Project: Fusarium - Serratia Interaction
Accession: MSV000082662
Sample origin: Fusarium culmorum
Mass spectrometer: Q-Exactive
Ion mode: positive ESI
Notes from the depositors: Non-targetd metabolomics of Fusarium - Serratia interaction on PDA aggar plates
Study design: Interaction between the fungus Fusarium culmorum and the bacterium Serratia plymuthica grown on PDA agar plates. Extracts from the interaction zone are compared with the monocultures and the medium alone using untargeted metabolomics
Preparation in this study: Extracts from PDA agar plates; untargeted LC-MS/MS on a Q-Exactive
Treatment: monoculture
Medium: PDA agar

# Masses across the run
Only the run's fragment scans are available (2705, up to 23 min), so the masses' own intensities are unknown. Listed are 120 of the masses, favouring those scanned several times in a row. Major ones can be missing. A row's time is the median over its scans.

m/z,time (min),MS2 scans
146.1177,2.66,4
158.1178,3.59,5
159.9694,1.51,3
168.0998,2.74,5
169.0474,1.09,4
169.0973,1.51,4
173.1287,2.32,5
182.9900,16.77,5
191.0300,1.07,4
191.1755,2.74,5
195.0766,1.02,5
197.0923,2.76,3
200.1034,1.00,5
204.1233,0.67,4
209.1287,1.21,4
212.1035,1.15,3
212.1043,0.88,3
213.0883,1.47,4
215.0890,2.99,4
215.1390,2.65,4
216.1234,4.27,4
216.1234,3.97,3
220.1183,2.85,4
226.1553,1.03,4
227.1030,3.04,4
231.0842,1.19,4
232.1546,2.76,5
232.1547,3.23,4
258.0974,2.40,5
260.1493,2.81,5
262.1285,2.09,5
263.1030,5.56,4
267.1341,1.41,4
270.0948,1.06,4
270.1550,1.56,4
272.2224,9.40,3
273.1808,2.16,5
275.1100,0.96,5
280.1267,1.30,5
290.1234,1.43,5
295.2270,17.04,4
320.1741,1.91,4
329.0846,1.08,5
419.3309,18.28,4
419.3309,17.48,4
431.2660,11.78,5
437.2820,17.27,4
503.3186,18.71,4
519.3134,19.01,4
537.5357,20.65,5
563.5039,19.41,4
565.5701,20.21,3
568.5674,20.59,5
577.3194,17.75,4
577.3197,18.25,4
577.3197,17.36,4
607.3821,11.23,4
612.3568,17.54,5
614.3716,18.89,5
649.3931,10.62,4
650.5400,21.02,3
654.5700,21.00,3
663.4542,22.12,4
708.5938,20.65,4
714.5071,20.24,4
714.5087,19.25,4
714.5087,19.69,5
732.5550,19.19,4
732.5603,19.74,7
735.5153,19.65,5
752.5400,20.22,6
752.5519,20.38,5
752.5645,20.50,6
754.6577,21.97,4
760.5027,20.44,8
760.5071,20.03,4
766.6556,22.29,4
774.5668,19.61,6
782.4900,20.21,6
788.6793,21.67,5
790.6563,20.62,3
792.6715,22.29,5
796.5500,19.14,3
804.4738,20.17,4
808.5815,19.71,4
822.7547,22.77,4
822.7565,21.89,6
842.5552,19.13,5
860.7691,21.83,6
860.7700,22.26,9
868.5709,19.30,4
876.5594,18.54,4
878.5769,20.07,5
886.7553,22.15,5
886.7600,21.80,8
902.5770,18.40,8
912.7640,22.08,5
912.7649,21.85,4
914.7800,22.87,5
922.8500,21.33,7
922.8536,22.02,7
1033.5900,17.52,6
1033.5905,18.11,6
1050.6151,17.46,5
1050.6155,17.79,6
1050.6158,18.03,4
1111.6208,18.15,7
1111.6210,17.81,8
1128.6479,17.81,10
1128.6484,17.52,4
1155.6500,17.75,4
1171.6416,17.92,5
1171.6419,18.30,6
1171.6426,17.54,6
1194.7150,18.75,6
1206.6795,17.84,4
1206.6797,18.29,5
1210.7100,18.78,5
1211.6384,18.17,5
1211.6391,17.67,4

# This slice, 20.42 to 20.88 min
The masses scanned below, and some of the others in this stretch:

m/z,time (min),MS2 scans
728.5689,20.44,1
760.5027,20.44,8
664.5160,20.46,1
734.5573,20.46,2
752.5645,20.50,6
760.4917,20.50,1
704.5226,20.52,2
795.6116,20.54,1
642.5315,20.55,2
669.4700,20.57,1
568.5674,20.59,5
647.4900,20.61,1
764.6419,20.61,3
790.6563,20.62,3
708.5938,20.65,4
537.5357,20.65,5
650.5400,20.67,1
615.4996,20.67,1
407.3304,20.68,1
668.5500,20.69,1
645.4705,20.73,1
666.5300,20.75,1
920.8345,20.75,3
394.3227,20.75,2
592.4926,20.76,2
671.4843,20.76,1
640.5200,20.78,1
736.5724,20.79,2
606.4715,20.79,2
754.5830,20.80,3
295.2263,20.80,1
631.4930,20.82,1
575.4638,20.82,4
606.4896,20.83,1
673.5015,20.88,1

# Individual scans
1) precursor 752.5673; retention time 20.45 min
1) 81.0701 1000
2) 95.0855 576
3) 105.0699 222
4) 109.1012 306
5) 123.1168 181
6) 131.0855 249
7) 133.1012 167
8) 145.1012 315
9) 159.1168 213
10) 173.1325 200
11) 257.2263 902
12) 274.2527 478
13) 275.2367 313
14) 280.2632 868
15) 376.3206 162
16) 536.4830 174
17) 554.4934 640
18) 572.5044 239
Likely the lipid HexCer 37:4;O3 (C43H77NO9, [M+H]+). Estimated probability 0.73.
Peaks:
81.0701: C6H9+
95.0855: C7H11+
105.0699: C8H9+
109.1012: C8H13+
123.1168: C9H15+
131.0855: C10H11+
133.1012: C10H13+
145.1012: C11H13+
159.1168: C12H15+
173.1325: C13H17+
257.2263: C19H29+
274.2527: C19H32N+
275.2367: C19H31O+
280.2632: C18H34NO+
376.3206: C24H42NO2+
554.4934: C37H64NO2+
572.5044: C37H66NO3+

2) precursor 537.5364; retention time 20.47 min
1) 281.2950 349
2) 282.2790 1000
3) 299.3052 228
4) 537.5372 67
Tentatively N-[2-(hexadecanoylamino)ethyl]hexadecanamide, CCCCCCCCCCCCCCCC(=O)NCCNC(=O)CCCCCCCCCCCCCCC or a related isomer (C34H68N2O2, [M+H]+). Estimated probability 0.58. Class: Fatty Acyls.
Peaks:
281.2950: C18H37N2+
282.2790: C18H36NO+
299.3052: C18H39N2O+
537.5372: precursor

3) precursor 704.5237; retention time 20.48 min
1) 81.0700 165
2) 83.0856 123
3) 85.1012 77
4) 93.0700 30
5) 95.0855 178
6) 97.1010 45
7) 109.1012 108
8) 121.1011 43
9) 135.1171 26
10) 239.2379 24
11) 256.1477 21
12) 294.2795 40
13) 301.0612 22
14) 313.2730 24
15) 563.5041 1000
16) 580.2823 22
phosphatidylethanolamine; PE 33:1; C38H74NO8P; [M+H]+.
Peaks:
81.0700: C6H9+
83.0856: C6H11+
85.1012: C6H13+
95.0855: C7H11+
97.1010: C7H13+
109.1012: C8H13+
121.1011: C9H13+
294.2795: C19H36NO+
563.5041: C36H67O4+

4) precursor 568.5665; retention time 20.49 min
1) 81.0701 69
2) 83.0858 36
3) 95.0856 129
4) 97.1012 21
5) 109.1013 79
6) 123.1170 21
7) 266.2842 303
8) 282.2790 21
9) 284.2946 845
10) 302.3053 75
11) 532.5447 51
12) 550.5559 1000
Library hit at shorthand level: Cer 36:0;O2 | C36H73NO3 | [M+H]+. Sum composition; the individual chains are not resolved.
Peaks:
95.0856: C7H11+
97.1012: C7H13+
109.1013: C8H13+
123.1170: C9H15+
266.2842: C18H36N+
284.2946: C18H38NO+
302.3053: C18H40NO2+
532.5447: C36H70NO+
550.5559: C36H72NO2+

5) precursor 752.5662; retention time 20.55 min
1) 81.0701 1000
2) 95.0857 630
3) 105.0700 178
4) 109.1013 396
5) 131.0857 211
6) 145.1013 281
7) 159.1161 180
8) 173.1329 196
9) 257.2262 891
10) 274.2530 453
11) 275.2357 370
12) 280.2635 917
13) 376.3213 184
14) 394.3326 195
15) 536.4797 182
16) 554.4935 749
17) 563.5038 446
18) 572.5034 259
Likely the lipid HexCer 37:4;O3 (C43H77NO9, [M+H]+). Estimated probability 0.72.
Peaks:
81.0701: C6H9+
95.0857: C7H11+
105.0700: C8H9+
109.1013: C8H13+
131.0857: C10H11+
145.1013: C11H13+
159.1161: C12H15+
173.1329: C13H17+
257.2262: C19H29+
274.2530: C19H32N+
280.2635: C18H34NO+
376.3213: C24H42NO2+
394.3326: C24H44NO3+
554.4935: C37H64NO2+
563.5038: C36H67O4+
572.5034: C37H66NO3+

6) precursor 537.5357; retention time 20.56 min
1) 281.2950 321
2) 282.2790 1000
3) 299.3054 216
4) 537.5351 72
Tentatively N-[2-(hexadecanoylamino)ethyl]hexadecanamide, CCCCCCCCCCCCCCCC(=O)NCCNC(=O)CCCCCCCCCCCCCCC or a related isomer (C34H68N2O2, [M+H]+). Estimated probability 0.58. Class: Fatty Acyls.
Peaks:
281.2950: C18H37N2+
282.2790: C18H36NO+
299.3054: C18H39N2O+
537.5351: precursor

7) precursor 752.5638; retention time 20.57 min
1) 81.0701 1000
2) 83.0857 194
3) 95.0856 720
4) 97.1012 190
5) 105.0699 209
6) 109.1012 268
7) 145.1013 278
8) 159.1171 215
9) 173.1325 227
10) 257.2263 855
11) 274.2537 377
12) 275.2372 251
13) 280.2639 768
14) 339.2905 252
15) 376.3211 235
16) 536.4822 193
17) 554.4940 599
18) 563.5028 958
Likely the lipid HexCer 37:4;O3 (C43H77NO9, [M+H]+). Estimated probability 0.71.
Peaks:
81.0701: C6H9+
83.0857: C6H11+
95.0856: C7H11+
97.1012: C7H13+
105.0699: C8H9+
109.1012: C8H13+
145.1013: C11H13+
159.1171: C12H15+
173.1325: C13H17+
257.2263: C19H29+
274.2537: C19H32N+
275.2372: C19H31O+
280.2639: C18H34NO+
339.2905: C21H39O3+
376.3211: C24H42NO2+
554.4940: C37H64NO2+
563.5028: C36H67O4+

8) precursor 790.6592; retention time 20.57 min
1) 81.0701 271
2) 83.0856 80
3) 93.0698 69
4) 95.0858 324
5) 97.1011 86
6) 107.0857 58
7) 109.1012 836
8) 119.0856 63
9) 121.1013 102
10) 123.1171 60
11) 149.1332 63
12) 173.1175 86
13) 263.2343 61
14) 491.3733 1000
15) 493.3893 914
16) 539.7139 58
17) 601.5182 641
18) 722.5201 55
C48H88NO7+; most likely C48H84O7 as [M+NH4]+. No structure assigned. Estimated probability 0.92. Class: Glycerolipids.
Peaks:
81.0701: C6H9+
83.0856: C6H11+
93.0698: C7H9+
95.0858: C7H11+
97.1011: C7H13+
107.0857: C8H11+
109.1012: C8H13+
119.0856: C9H11+
121.1013: C9H13+
123.1171: C9H15+
149.1332: C11H17+
173.1175: C9H17O3+
491.3733: C30H51O5+
493.3893: C30H53O5+
601.5182: C39H69O4+

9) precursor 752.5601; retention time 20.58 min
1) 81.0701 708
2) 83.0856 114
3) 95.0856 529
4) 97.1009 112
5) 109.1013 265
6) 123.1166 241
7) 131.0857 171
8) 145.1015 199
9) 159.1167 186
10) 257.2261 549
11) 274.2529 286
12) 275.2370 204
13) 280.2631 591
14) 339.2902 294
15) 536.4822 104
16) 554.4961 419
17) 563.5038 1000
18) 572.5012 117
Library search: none. Formula candidates: C43H79NO7P+ 0.73. The first would be C43H78NO7P as [M+H]+. Under C43H79NO7P+: assigned product ions: 563.5038 C36H67O4+, 554.4961 C37H64NO2+, 339.2902 C21H39O3+, 280.2631 C18H34NO+, 275.2370 C19H31O+, 274.2529 C19H32N+, 257.2261 C19H29+, 159.1167 C12H15+, 145.1015 C11H13+, 131.0857 C10H11+, 123.1166 C9H15+, 109.1013 C8H13+, 97.1009 C7H13+, 95.0856 C7H11+, 83.0856 C6H11+, 81.0701 C6H9+.

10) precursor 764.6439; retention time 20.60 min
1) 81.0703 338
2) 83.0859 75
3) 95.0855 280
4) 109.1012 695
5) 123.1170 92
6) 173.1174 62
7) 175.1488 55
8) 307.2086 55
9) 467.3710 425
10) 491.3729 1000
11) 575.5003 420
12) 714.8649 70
Tentative composition C46H86NO7+.
Peaks:
81.0703: C6H9+
83.0859: C6H11+
95.0855: C7H11+
109.1012: C8H13+
123.1170: C9H15+
173.1174: C9H17O3+
175.1488: C13H19+
467.3710: C28H51O5+
491.3729: C30H51O5+

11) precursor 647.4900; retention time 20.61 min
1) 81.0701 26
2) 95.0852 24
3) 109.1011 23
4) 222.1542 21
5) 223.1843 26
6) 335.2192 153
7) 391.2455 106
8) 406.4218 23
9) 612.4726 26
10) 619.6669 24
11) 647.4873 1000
Tentative composition C39H67O7+. This ion alone may not settle the call.

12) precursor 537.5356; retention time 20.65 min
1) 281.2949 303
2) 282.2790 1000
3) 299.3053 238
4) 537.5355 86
Tentatively N-[2-(hexadecanoylamino)ethyl]hexadecanamide, CCCCCCCCCCCCCCCC(=O)NCCNC(=O)CCCCCCCCCCCCCCC or a related isomer (C34H68N2O2, [M+H]+). Estimated probability 0.58. Class: Fatty Acyls.
Peaks:
281.2949: C18H37N2+
282.2790: C18H36NO+
299.3053: C18H39N2O+
537.5355: precursor

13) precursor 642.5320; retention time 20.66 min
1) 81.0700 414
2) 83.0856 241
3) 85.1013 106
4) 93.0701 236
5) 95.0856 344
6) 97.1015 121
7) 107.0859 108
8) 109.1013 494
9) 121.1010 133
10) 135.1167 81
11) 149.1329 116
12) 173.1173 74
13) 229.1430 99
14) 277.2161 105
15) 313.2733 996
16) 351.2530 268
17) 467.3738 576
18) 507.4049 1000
Tentative composition C37H72NO7+. Estimated probability 0.69.
Peaks:
81.0700: C6H9+
83.0856: C6H11+
85.1013: C6H13+
93.0701: C7H9+
95.0856: C7H11+
97.1015: C7H13+
107.0859: C8H11+
109.1013: C8H13+
121.1010: C9H13+
135.1167: C10H15+
149.1329: C11H17+
173.1173: C9H17O3+
229.1430: C12H21O4+
277.2161: C18H29O2+
313.2733: C19H37O3+
351.2530: C21H35O4+
467.3738: C28H51O5+

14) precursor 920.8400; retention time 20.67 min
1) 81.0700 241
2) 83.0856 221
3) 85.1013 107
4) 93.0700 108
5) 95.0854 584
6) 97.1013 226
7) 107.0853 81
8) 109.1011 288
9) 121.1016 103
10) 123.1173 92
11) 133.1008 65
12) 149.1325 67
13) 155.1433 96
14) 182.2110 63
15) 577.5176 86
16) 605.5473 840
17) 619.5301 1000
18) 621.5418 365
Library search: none. Formula: undetermined. Small ions: 155.1433 C10H19O+, 149.1325 C11H17+, 133.1008 C10H13+, 123.1173 C9H15+, 121.1016 C9H13+, 109.1011 C8H13+, 107.0853 C8H11+, 97.1013 C7H13+, 95.0854 C7H11+, 93.0700 C7H9+, 85.1013 C6H13+, 83.0856 C6H11+, 81.0700 C6H9+.

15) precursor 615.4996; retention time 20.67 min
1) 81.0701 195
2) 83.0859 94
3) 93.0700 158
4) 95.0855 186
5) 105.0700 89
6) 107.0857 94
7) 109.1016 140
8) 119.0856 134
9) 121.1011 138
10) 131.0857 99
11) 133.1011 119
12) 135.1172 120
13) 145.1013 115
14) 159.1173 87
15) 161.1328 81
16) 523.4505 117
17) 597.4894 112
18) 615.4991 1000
The ion is C39H67O5+. Estimated probability 0.99. Class: Glycerolipids.
Peaks:
81.0701: C6H9+
83.0859: C6H11+
93.0700: C7H9+
95.0855: C7H11+
105.0700: C8H9+
107.0857: C8H11+
109.1016: C8H13+
119.0856: C9H11+
121.1011: C9H13+
131.0857: C10H11+
133.1011: C10H13+
135.1172: C10H15+
145.1013: C11H13+
159.1173: C12H15+
161.1328: C12H17+
523.4505: C36H59O2+
597.4894: C39H65O4+
615.4991: precursor

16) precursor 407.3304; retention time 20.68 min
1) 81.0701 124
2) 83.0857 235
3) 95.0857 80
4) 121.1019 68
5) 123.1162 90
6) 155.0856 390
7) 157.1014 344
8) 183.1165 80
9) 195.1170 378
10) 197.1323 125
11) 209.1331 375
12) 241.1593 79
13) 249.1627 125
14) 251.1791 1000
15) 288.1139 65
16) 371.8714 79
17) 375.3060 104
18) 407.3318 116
The ion is C29H43O+. Estimated probability 1.00.
Peaks:
81.0701: C6H9+
83.0857: C6H11+
95.0857: C7H11+
121.1019: C9H13+
123.1162: C9H15+
155.0856: C12H11+
157.1014: C12H13+
183.1165: C14H15+
195.1170: C15H15+
197.1323: C15H17+
209.1331: C16H17+
241.1593: C17H21O+
249.1627: C19H21+
251.1791: C19H23+
375.3060: C28H39+
407.3318: precursor
Candidates for C29H46O3 [M+H-2H2O]+, with the chance of each:
COC1C=C2C(=CCC3(C)C2CCC3C(C)C=CC(C)C(C)C)C2(C)CCC(O)CC12O 0.13
COC1C2=C3CCC(C(C)C=CC(C)C(C)C)C3(C)CCC2C2(C)CCC(O)CC23OC13 0.04
none of these 0.83

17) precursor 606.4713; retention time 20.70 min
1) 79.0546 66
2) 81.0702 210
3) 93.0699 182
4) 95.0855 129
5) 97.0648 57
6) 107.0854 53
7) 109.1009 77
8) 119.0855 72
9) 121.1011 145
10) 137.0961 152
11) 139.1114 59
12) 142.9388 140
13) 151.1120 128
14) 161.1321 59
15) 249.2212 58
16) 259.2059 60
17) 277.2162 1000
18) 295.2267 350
Tentative composition C36H64NO6+. This ion alone may not settle the call. Estimated probability 0.61.
Peaks:
79.0546: C6H7+
81.0702: C6H9+
93.0699: C7H9+
95.0855: C7H11+
97.0648: C6H9O+
107.0854: C8H11+
109.1009: C8H13+
119.0855: C9H11+
121.1011: C9H13+
137.0961: C9H13O+
139.1114: C9H15O+
151.1120: C10H15O+
161.1321: C12H17+
249.2212: C17H29O+
259.2059: C18H27O+
277.2162: C18H29O2+
295.2267: C18H31O3+

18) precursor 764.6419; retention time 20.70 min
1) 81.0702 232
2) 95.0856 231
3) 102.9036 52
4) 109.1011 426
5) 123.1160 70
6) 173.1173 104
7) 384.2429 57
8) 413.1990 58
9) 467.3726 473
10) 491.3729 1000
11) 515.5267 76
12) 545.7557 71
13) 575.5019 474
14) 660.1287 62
Tentative composition C46H86NO7+.
Peaks:
81.0702: C6H9+
95.0856: C7H11+
109.1011: C8H13+
123.1160: C9H15+
173.1173: C9H17O3+
467.3726: C28H51O5+
491.3729: C30H51O5+
575.5019: C37H67O4+

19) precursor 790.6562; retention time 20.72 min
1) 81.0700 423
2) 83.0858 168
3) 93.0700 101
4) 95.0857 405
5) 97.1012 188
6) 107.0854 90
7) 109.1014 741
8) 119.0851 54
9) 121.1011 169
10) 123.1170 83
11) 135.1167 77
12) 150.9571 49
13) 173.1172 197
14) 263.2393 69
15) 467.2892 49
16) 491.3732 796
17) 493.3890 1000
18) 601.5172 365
C48H88NO7+; most likely C48H84O7 as [M+NH4]+. No structure assigned. Estimated probability 0.92. Class: Glycerolipids.
Peaks:
81.0700: C6H9+
83.0858: C6H11+
93.0700: C7H9+
95.0857: C7H11+
97.1012: C7H13+
107.0854: C8H11+
109.1014: C8H13+
119.0851: C9H11+
121.1011: C9H13+
123.1170: C9H15+
135.1167: C10H15+
173.1172: C9H17O3+
491.3732: C30H51O5+
493.3890: C30H53O5+
601.5172: C39H69O4+

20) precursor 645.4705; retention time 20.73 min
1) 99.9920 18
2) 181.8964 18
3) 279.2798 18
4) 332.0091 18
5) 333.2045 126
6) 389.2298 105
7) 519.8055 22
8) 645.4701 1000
Tentative composition C37H66NaO7+. Estimated probability 0.66.
Peaks:
333.2045: C18H30NaO4+
389.2298: C21H34NaO5+
645.4701: precursor

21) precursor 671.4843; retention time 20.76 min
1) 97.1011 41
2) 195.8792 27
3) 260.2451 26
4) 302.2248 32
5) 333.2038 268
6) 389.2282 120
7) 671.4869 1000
Tentative composition C39H68NaO7+.
Peaks:
97.1011: C7H13+
302.2248: C20H30O2+•
333.2038: C18H30NaO4+
389.2282: C21H34NaO5+
671.4869: precursor

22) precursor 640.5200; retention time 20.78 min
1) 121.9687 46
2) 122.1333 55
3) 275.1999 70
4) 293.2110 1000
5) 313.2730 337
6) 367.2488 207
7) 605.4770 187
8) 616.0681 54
C37H70NO7+; most likely C37H66O7 as [M+NH4]+. No structure assigned. Estimated probability 0.94. Class: Glycerolipids.
Peaks:
275.1999: C18H27O2+
293.2110: C18H29O3+
313.2730: C19H37O3+
367.2488: C21H35O5+
605.4770: C37H65O6+

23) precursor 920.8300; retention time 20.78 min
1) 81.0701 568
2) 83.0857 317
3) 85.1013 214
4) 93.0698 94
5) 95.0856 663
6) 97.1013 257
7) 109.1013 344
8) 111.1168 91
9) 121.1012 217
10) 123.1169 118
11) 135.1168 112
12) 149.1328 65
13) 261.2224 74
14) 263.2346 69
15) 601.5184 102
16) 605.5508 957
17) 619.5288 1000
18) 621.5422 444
C57H110NO7+; most likely C57H106O7 as [M+NH4]+. No structure assigned. A better scan would help confirm this. Estimated probability 0.74.
Peaks:
81.0701: C6H9+
83.0857: C6H11+
85.1013: C6H13+
93.0698: C7H9+
95.0856: C7H11+
97.1013: C7H13+
109.1013: C8H13+
111.1168: C8H15+
121.1012: C9H13+
123.1169: C9H15+
135.1168: C10H15+
149.1328: C11H17+
261.2224: C18H29O+
605.5508: C39H73O4+
619.5288: C39H71O5+

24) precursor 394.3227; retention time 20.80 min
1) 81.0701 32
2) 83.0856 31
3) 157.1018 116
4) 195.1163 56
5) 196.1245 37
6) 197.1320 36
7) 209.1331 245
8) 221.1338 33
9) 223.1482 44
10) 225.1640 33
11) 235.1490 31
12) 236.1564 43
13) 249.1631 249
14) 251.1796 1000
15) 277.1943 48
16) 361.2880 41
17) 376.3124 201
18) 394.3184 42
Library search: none. Formula: undetermined. Mass differences fit H2O to 376.3124. Small ions: 157.1018 C12H13+.

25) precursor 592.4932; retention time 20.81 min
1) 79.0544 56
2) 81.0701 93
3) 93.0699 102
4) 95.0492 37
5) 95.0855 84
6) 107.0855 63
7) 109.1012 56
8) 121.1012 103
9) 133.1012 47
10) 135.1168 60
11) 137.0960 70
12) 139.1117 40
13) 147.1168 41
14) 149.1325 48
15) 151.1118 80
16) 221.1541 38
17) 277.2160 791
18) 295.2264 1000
C36H66NO5+; most likely C36H62O5 as [M+NH4]+. No structure assigned. Estimated probability 0.85.
Peaks:
79.0544: C6H7+
81.0701: C6H9+
93.0699: C7H9+
95.0855: C7H11+
107.0855: C8H11+
109.1012: C8H13+
121.1012: C9H13+
133.1012: C10H13+
135.1168: C10H15+
137.0960: C9H13O+
147.1168: C11H15+
149.1325: C11H17+
151.1118: C10H15O+
277.2160: C18H29O2+
295.2264: C18H31O3+

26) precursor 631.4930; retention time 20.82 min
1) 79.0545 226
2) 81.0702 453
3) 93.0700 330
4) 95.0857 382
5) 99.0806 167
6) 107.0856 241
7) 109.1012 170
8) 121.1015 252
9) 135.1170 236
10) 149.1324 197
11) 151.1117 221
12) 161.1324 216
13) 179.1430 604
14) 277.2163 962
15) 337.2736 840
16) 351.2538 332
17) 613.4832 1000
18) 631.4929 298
The ion is C39H67O6+. Estimated probability 0.97.
Peaks:
79.0545: C6H7+
81.0702: C6H9+
93.0700: C7H9+
95.0857: C7H11+
99.0806: C6H11O+
107.0856: C8H11+
109.1012: C8H13+
121.1015: C9H13+
135.1170: C10H15+
149.1324: C11H17+
151.1117: C10H15O+
161.1324: C12H17+
179.1430: C12H19O+
277.2163: C18H29O2+
337.2736: C21H37O3+
351.2538: C21H35O4+
613.4832: C39H65O5+
631.4929: precursor

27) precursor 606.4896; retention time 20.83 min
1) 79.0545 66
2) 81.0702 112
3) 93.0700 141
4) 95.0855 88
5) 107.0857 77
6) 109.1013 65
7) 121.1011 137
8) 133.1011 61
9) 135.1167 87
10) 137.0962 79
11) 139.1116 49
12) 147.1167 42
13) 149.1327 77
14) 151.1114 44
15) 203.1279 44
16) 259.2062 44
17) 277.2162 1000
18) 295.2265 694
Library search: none. Formula candidates: C40H64NO3+ 0.84. Under C40H64NO3+: assigned product ions: 295.2265 C18H31O3+, 277.2162 C18H29O2+, 259.2062 C18H27O+, 151.1114 C10H15O+, 149.1327 C11H17+, 147.1167 C11H15+, 139.1116 C9H15O+, 137.0962 C9H13O+, 135.1167 C10H15+, 133.1011 C10H13+, 121.1011 C9H13+, 109.1013 C8H13+, 107.0857 C8H11+, 95.0855 C7H11+, 93.0700 C7H9+, 81.0702 C6H9+, 79.0545 C6H7+.

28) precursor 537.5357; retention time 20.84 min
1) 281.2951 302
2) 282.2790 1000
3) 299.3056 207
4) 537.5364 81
Tentatively N-[2-(hexadecanoylamino)ethyl]hexadecanamide, CCCCCCCCCCCCCCCC(=O)NCCNC(=O)CCCCCCCCCCCCCCC or a related isomer (C34H68N2O2, [M+H]+). Estimated probability 0.58.
Peaks:
281.2951: C18H37N2+
282.2790: C18H36NO+
299.3056: C18H39N2O+
537.5364: precursor

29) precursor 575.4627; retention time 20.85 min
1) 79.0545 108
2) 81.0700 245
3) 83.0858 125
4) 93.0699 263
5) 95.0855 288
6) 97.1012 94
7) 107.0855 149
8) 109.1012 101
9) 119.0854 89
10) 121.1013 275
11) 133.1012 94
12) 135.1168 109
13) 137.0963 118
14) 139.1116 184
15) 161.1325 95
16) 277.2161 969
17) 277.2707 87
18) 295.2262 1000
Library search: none. Formula candidates: C31H63N2O7+ 0.65. The first would be C31H62N2O7 as [M+H]+. Under C31H63N2O7+: fragment formulas: 295.2262 C18H31O3+, 277.2161 C18H29O2+, 161.1325 C12H17+, 139.1116 C9H15O+, 137.0963 C9H13O+, 135.1168 C10H15+, 133.1012 C10H13+, 121.1013 C9H13+, 119.0854 C9H11+, 109.1012 C8H13+, 107.0855 C8H11+, 97.1012 C7H13+, 95.0855 C7H11+, 93.0699 C7H9+, 83.0858 C6H11+, 81.0700 C6H9+, 79.0545 C6H7+.

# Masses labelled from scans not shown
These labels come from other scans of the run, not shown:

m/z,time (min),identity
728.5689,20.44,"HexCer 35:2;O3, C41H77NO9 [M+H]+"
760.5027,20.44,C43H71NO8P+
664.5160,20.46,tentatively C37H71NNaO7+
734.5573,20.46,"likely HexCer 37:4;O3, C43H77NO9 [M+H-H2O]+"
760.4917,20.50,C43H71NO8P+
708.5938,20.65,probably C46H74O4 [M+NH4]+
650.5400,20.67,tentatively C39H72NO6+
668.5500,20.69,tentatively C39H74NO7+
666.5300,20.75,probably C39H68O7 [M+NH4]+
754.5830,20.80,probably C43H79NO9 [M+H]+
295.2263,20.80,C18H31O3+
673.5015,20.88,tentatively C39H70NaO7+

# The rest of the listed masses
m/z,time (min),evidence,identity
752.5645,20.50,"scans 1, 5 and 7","likely HexCer 37:4;O3, C43H77NO9 [M+H]+"
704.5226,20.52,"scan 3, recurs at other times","PE 33:1, C38H74NO8P [M+H]+ (perhaps background, or a peak's tail)"
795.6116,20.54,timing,probably [M+Na]+ of the molecule that gives 790.6563 (C48H84O7)
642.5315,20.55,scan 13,tentatively C37H72NO7+
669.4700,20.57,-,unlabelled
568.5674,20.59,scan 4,"putatively Cer 36:0;O2, C36H73NO3 [M+H]+"
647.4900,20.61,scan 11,tentatively C39H67O7+
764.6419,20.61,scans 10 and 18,tentatively C46H86NO7+
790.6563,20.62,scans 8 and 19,probably C48H84O7 [M+NH4]+
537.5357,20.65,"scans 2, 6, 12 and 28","tentatively N-[2-(hexadecanoylamino)ethyl]hexadecanamide or an isomer, C34H68N2O2 [M+H]+, usually a lab contaminant"
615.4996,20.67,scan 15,C39H67O5+
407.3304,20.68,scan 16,C29H43O+
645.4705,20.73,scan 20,tentatively C37H66NaO7+
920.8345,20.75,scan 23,probably C57H106O7 [M+NH4]+
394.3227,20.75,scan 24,unlabelled
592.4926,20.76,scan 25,probably C36H62O5 [M+NH4]+
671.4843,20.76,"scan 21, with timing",probably [M+Na]+ of the molecule that gives 666.5300 (C39H68O7)
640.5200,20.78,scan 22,probably C37H66O7 [M+NH4]+
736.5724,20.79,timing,probably [M+H-H2O]+ of the molecule that gives 754.5830 (C43H79NO9)
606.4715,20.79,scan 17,tentatively C36H64NO6+
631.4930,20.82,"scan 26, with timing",probably [M+H-H2O]+ of the molecule that gives 666.5300 (C39H68O7)
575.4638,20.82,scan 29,unlabelled
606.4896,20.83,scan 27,unlabelled

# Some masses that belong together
- At 20.62 min, 2 masses probably come from one molecule, C48H84O7: 790.6563 [M+NH4]+ and 795.6116 [M+Na]+.
- At 20.75 min, 3 masses probably come from one molecule, C39H68O7: 666.5300 [M+NH4]+, 671.4843 [M+Na]+ and 631.4930 [M+H-H2O]+.
- At 20.80 min, 2 masses probably come from one molecule, C43H79NO9: 754.5830 [M+H]+ and 736.5724 [M+H-H2O]+.